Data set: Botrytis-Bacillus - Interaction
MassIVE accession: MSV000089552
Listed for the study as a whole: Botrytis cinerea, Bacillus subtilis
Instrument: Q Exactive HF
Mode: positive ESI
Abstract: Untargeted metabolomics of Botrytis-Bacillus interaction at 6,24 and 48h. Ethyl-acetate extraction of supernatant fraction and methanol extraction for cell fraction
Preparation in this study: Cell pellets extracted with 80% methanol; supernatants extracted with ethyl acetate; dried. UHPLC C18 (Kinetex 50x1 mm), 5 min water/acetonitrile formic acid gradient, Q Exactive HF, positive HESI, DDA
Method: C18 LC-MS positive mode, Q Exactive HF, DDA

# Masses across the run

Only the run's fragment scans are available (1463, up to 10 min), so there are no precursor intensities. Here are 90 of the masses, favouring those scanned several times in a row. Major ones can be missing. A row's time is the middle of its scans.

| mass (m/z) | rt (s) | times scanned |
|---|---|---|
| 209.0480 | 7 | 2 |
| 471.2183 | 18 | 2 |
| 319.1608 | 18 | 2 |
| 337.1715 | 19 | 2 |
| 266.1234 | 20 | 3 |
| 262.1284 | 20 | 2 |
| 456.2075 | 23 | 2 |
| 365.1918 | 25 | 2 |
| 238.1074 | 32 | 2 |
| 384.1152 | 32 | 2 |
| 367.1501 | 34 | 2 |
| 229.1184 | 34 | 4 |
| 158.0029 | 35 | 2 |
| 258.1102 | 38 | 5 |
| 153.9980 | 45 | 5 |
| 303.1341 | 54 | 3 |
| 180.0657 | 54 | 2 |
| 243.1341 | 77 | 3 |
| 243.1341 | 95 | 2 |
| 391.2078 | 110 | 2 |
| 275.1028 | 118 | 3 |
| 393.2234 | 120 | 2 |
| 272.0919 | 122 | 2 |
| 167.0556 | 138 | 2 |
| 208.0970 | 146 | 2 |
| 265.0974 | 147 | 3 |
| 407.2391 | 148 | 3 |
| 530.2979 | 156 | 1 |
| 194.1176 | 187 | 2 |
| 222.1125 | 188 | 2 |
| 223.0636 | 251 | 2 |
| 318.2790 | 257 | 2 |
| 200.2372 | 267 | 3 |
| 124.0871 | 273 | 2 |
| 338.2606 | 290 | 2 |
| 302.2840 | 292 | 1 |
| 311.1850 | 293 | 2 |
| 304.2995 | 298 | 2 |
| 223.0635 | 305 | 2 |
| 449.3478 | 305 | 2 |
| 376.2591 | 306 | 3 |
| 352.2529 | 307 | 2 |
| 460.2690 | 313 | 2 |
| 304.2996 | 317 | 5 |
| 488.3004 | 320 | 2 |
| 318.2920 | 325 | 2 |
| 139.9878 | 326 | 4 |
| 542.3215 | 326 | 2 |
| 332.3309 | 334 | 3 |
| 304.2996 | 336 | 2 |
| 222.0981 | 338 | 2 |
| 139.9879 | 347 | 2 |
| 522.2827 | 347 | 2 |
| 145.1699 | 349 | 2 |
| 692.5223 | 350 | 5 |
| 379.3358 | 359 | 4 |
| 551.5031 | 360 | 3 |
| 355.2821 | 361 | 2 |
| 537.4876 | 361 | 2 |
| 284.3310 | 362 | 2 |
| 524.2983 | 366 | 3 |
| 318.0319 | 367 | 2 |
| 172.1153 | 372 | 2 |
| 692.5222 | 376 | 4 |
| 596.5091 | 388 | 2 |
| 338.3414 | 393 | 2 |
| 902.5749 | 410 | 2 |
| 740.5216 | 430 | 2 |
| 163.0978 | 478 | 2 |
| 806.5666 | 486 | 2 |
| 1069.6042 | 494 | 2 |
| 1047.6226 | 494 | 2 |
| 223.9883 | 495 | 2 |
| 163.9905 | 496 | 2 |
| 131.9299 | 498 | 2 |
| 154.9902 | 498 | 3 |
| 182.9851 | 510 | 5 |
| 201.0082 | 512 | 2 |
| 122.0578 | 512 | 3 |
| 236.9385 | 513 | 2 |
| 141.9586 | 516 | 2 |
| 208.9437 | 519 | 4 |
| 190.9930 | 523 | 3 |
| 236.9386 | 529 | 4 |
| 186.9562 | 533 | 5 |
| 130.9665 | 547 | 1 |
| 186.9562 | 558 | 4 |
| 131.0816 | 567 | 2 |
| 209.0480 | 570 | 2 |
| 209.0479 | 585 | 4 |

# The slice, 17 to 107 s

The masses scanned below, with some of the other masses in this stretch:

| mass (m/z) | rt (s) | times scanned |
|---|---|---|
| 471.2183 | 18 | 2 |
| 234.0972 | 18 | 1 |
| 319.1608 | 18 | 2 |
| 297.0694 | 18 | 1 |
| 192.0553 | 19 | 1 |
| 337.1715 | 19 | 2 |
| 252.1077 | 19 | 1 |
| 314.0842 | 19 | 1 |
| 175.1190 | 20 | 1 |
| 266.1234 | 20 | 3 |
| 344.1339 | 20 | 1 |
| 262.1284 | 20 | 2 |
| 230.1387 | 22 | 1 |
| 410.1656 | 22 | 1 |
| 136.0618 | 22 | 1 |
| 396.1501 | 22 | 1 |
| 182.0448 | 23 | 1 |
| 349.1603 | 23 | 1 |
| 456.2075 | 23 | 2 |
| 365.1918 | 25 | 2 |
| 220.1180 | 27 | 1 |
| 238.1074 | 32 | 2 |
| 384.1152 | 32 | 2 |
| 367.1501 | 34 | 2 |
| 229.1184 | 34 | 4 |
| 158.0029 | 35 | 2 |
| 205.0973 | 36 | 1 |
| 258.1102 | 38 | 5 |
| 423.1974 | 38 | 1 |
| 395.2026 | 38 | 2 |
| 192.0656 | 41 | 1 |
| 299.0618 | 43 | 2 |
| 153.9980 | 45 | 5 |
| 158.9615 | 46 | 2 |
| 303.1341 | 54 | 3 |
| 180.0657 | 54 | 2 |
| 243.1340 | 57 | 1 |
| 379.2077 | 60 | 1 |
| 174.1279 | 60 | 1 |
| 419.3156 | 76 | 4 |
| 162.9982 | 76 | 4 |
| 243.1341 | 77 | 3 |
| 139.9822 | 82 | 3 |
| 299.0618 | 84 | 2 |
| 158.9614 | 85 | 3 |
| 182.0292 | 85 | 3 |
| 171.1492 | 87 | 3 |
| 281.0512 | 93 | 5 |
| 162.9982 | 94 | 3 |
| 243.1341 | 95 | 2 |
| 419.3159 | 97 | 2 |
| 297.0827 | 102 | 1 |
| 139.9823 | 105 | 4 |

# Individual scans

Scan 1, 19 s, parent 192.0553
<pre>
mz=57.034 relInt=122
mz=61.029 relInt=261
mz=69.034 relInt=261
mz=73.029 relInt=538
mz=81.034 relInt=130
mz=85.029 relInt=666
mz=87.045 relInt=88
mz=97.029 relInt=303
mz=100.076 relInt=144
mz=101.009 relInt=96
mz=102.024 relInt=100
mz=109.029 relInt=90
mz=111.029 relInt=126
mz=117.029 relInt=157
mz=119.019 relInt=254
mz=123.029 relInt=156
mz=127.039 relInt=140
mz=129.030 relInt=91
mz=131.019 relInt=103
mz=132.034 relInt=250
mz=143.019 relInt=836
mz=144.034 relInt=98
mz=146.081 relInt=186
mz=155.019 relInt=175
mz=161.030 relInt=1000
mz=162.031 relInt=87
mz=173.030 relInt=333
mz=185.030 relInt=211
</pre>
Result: Mass differences fit C2H4O2 to 132.034. By mass alone: 146.081 C6H12NO3+, 100.076 C5H10NO+, 97.029 C5H5O2+, 85.029 C4H5O2+, 81.034 C5H5O+, 73.029 C3H5O2+, 69.034 C4H5O+.

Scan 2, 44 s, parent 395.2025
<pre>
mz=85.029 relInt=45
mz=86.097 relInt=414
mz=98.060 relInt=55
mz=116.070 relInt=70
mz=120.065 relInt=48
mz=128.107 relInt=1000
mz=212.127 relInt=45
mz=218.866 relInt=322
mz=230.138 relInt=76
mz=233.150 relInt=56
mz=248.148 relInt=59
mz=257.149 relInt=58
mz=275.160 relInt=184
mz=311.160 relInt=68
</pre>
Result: By mass alone: 128.107 C7H14NO+, 116.070 C5H10NO2+, 98.060 C5H8NO+, 86.097 C5H12N+.

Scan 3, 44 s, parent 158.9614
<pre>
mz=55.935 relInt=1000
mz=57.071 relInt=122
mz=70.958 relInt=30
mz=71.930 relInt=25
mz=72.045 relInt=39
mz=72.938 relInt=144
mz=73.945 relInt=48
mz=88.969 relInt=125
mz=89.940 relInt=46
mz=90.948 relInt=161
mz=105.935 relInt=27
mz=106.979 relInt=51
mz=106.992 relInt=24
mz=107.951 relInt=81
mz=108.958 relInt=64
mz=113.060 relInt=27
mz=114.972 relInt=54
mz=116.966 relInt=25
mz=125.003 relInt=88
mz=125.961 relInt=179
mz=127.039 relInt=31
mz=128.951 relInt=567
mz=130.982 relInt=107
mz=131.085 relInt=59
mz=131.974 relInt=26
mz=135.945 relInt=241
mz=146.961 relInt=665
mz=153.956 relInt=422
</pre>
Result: Likely salt cluster ion. Estimated probability 0.80.

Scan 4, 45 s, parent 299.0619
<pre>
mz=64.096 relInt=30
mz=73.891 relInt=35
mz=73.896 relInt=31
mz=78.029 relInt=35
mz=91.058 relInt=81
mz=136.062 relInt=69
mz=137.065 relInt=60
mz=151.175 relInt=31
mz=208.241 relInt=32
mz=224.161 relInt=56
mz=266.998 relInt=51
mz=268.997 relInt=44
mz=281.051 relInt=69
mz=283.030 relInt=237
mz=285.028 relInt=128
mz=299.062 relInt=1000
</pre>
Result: Likely metal adduct ion. Estimated probability 0.52.

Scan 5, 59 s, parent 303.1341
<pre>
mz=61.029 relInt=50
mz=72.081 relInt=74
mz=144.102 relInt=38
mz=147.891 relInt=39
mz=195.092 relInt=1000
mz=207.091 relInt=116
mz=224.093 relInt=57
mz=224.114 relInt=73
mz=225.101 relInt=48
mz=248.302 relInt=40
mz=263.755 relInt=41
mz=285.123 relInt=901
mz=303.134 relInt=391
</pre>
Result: [M+H]+ of C16H18N2O4; best candidate, uncertain: Aspergillspin B, OCC(O)C(O)CC(O)c1nccc2c1[nH]c1ccccc12. Estimated probability 0.53.
Chance of each structure for C16H18N2O4 [M+H]+: Aspergillspin B, OCC(O)C(O)CC(O)c1nccc2c1[nH]c1ccccc12 0.53; something else 0.47
Peak formulas, by exact mass: 61.029 C2H5O2+; 72.081 C4H10N+; 195.092 C13H11N2+; 224.093 C11H14NO4+; 285.123 C16H17N2O3+; 303.134 C16H19N2O4+ (precursor)

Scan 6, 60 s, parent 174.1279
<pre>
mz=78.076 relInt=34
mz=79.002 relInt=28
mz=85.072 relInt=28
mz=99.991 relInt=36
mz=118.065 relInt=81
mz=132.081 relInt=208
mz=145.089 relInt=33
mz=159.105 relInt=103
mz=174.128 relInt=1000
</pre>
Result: Tentatively 2,2,4-Trimethyl-1,2-dihydroquinoline, CC1=CC(C)(C)Nc2ccccc21 or a related isomer (C12H15N, [M+H]+). Estimated probability 0.53.
Chance of each structure for C12H15N [M+H]+: 2,2,4-Trimethyl-1,2-dihydroquinoline, CC1=CC(C)(C)Nc2ccccc21 0.32; something else 0.68
Peak formulas, by exact mass: 118.065 C8H8N+; 132.081 C9H10N+; 145.089 C10H11N+•; 159.105 C11H13N+•; 174.128 C12H16N+ (precursor)

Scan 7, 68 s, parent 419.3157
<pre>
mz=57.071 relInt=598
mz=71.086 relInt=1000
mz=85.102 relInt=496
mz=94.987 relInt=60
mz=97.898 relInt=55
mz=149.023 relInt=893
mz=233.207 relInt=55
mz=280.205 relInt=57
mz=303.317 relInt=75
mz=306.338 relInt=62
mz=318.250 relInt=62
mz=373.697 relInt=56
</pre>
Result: Ion C26H43O4+, likely [M+H]+ of C26H42O4; structure open. Estimated probability 0.96. Class: Benzene and substituted derivatives.
Peak formulas, by exact mass: 57.071 C4H9+; 71.086 C5H11+; 85.102 C6H13+; 149.023 C8H5O3+

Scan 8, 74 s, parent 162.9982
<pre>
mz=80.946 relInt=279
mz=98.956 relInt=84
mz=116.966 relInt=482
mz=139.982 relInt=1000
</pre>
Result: Likely inorganic or metal-containing ion. Estimated probability 0.80.

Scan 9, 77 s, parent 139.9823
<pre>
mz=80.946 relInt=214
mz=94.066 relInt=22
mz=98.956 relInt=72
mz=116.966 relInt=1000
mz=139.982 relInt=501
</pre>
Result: Likely inorganic or metal-containing ion. Estimated probability 0.80.

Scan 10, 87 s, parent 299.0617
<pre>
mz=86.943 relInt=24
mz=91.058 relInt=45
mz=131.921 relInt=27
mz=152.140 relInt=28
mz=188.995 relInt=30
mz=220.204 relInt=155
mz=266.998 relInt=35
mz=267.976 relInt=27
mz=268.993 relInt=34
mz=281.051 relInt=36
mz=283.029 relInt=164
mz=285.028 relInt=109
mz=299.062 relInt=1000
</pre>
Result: Best ion formula, uncertain: C12H16N2O3PS+. This scan alone may not settle the call.

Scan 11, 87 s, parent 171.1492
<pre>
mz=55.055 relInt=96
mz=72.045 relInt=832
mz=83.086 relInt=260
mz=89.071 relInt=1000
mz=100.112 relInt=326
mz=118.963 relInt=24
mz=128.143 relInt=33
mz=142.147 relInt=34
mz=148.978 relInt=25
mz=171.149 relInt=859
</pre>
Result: Ion C9H19N2O+, likely [M+H]+ of C9H18N2O; structure open. Estimated probability 0.89.
Chance of each structure for C9H18N2O [M+H]+: 3-Cyclohexyl-1,1-dimethylurea, CN(C)C(=O)NC1CCCCC1 0.28; something else 0.72
Peak formulas, by exact mass: 55.055 C4H7+; 72.045 C3H6NO+; 83.086 C6H11+; 89.071 C3H9N2O+; 100.112 C6H14N+; 171.149 C9H19N2O+ (precursor)

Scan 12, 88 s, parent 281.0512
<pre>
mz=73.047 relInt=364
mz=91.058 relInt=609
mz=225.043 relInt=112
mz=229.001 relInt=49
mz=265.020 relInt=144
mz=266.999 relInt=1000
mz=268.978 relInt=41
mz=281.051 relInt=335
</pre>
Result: Likely siloxane background ion. Estimated probability 0.95.

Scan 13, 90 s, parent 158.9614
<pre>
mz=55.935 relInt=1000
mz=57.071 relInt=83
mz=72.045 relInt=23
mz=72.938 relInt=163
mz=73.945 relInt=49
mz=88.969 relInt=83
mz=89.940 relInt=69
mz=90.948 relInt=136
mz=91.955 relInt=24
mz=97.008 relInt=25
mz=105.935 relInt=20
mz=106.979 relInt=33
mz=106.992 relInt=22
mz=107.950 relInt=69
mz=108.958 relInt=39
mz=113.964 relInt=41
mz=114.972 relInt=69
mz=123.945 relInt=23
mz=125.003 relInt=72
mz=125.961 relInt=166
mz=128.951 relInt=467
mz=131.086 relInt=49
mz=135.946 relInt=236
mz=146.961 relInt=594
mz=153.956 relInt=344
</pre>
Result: Likely salt cluster ion. Estimated probability 0.80.

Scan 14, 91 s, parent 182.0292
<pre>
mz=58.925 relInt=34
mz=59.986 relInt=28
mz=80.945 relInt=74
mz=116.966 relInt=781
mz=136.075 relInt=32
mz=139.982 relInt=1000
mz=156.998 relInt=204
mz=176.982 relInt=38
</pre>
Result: Likely inorganic or metal-containing ion. Estimated probability 0.80.

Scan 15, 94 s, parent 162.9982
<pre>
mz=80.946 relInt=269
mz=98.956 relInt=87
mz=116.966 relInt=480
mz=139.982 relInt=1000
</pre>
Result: Likely inorganic or metal-containing ion. Estimated probability 0.80.

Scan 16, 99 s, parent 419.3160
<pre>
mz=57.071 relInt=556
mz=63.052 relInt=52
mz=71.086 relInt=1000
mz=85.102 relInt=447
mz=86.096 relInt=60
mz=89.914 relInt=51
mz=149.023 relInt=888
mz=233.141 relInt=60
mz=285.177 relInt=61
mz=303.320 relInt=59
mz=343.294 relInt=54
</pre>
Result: Ion C26H43O4+, likely [M+H]+ of C26H42O4; structure open. Estimated probability 0.97.
Peak formulas, by exact mass: 57.071 C4H9+; 71.086 C5H11+; 85.102 C6H13+; 149.023 C8H5O3+

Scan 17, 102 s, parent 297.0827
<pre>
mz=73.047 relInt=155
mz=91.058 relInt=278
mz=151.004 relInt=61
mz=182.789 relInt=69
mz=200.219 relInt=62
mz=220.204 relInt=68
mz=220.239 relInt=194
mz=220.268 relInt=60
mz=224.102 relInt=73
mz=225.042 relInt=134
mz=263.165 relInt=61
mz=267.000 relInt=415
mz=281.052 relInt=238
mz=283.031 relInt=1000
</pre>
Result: Probably not a sample metabolite as such: iron adduct ion, FeC10H25O4S+. Estimated probability 0.68.

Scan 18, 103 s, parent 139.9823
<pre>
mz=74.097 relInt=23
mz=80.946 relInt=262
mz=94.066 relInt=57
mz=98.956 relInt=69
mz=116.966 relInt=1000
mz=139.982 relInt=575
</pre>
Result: Likely inorganic or metal-containing ion. Estimated probability 0.80.

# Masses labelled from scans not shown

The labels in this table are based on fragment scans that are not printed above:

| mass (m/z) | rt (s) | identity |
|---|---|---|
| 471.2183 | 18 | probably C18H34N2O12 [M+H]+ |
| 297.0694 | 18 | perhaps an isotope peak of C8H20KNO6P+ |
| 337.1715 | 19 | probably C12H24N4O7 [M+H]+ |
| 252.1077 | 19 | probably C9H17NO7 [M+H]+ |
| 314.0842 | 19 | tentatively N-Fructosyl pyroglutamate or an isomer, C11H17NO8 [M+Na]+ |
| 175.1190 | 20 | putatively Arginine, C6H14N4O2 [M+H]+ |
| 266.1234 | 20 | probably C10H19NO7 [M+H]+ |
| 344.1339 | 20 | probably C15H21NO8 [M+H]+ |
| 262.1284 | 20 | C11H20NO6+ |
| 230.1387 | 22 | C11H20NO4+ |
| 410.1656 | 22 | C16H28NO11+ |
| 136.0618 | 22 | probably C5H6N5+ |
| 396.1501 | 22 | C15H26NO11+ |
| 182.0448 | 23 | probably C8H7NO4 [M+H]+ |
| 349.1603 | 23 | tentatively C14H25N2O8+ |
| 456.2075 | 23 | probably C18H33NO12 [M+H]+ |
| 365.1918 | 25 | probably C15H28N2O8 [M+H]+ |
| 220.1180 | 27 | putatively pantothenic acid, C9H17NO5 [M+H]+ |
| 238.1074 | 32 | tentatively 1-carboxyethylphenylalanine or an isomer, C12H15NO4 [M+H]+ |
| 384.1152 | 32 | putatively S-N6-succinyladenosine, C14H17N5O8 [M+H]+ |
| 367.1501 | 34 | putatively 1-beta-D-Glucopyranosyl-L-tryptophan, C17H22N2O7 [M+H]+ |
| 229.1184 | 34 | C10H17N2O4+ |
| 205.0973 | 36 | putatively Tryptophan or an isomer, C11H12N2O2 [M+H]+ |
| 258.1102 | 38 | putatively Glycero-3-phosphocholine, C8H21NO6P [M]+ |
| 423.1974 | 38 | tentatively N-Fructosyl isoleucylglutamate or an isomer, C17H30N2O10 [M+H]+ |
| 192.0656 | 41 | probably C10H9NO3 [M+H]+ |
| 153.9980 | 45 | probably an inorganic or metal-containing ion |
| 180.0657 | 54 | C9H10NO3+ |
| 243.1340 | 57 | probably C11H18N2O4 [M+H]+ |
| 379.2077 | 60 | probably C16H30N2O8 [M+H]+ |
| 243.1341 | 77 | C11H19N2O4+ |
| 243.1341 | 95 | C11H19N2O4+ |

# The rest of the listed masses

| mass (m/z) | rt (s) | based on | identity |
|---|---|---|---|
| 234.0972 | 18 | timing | probably [M+H-H2O]+ of the molecule that gives 252.1077 (C9H17NO7) |
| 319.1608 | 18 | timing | probably [M+H-H2O]+ of the molecule that gives 337.1715 (C12H24N4O7) |
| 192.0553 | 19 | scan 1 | no label |
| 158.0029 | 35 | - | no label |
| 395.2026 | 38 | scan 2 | no label |
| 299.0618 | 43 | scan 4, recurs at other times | probably a metal adduct ion (perhaps background, or a peak's tail) |
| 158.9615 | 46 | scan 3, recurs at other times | probably a salt cluster ion (perhaps background, or a peak's tail) |
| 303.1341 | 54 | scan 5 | tentatively Aspergillspin B, C16H18N2O4 [M+H]+ |
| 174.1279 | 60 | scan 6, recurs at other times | tentatively 2,2,4-Trimethyl-1,2-dihydroquinoline or an isomer, C12H15N [M+H]+, usually a lab contaminant (perhaps background, or a peak's tail) |
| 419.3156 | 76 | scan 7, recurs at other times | probably C26H42O4 [M+H]+ (perhaps background, or a peak's tail) |
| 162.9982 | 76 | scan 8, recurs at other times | probably an inorganic or metal-containing ion (perhaps background, or a peak's tail) |
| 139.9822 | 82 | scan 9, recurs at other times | probably an inorganic or metal-containing ion (perhaps background, or a peak's tail) |
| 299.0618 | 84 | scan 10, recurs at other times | tentatively C12H16N2O3PS+ (perhaps background, or a peak's tail) |
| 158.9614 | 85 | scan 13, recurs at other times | probably a salt cluster ion (perhaps background, or a peak's tail) |
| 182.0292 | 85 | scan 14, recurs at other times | probably an inorganic or metal-containing ion (perhaps background, or a peak's tail) |
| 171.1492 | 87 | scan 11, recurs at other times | probably C9H18N2O [M+H]+ (perhaps background, or a peak's tail) |
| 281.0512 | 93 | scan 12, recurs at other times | probably a siloxane background ion (perhaps background, or a peak's tail) |
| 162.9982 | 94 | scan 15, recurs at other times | probably an inorganic or metal-containing ion (perhaps background, or a peak's tail) |
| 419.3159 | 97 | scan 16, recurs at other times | probably C26H42O4 [M+H]+ (perhaps background, or a peak's tail) |
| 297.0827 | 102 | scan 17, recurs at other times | probably an iron adduct ion (perhaps background, or a peak's tail) |
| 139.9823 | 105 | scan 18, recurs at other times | probably an inorganic or metal-containing ion (perhaps background, or a peak's tail) |

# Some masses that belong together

- At 19 s, 2 masses probably come from one molecule, C12H24N4O7: 337.1715 [M+H]+ and 319.1608 [M+H-H2O]+.
- At 19 s, 2 masses probably come from one molecule, C9H17NO7: 252.1077 [M+H]+ and 234.0972 [M+H-H2O]+.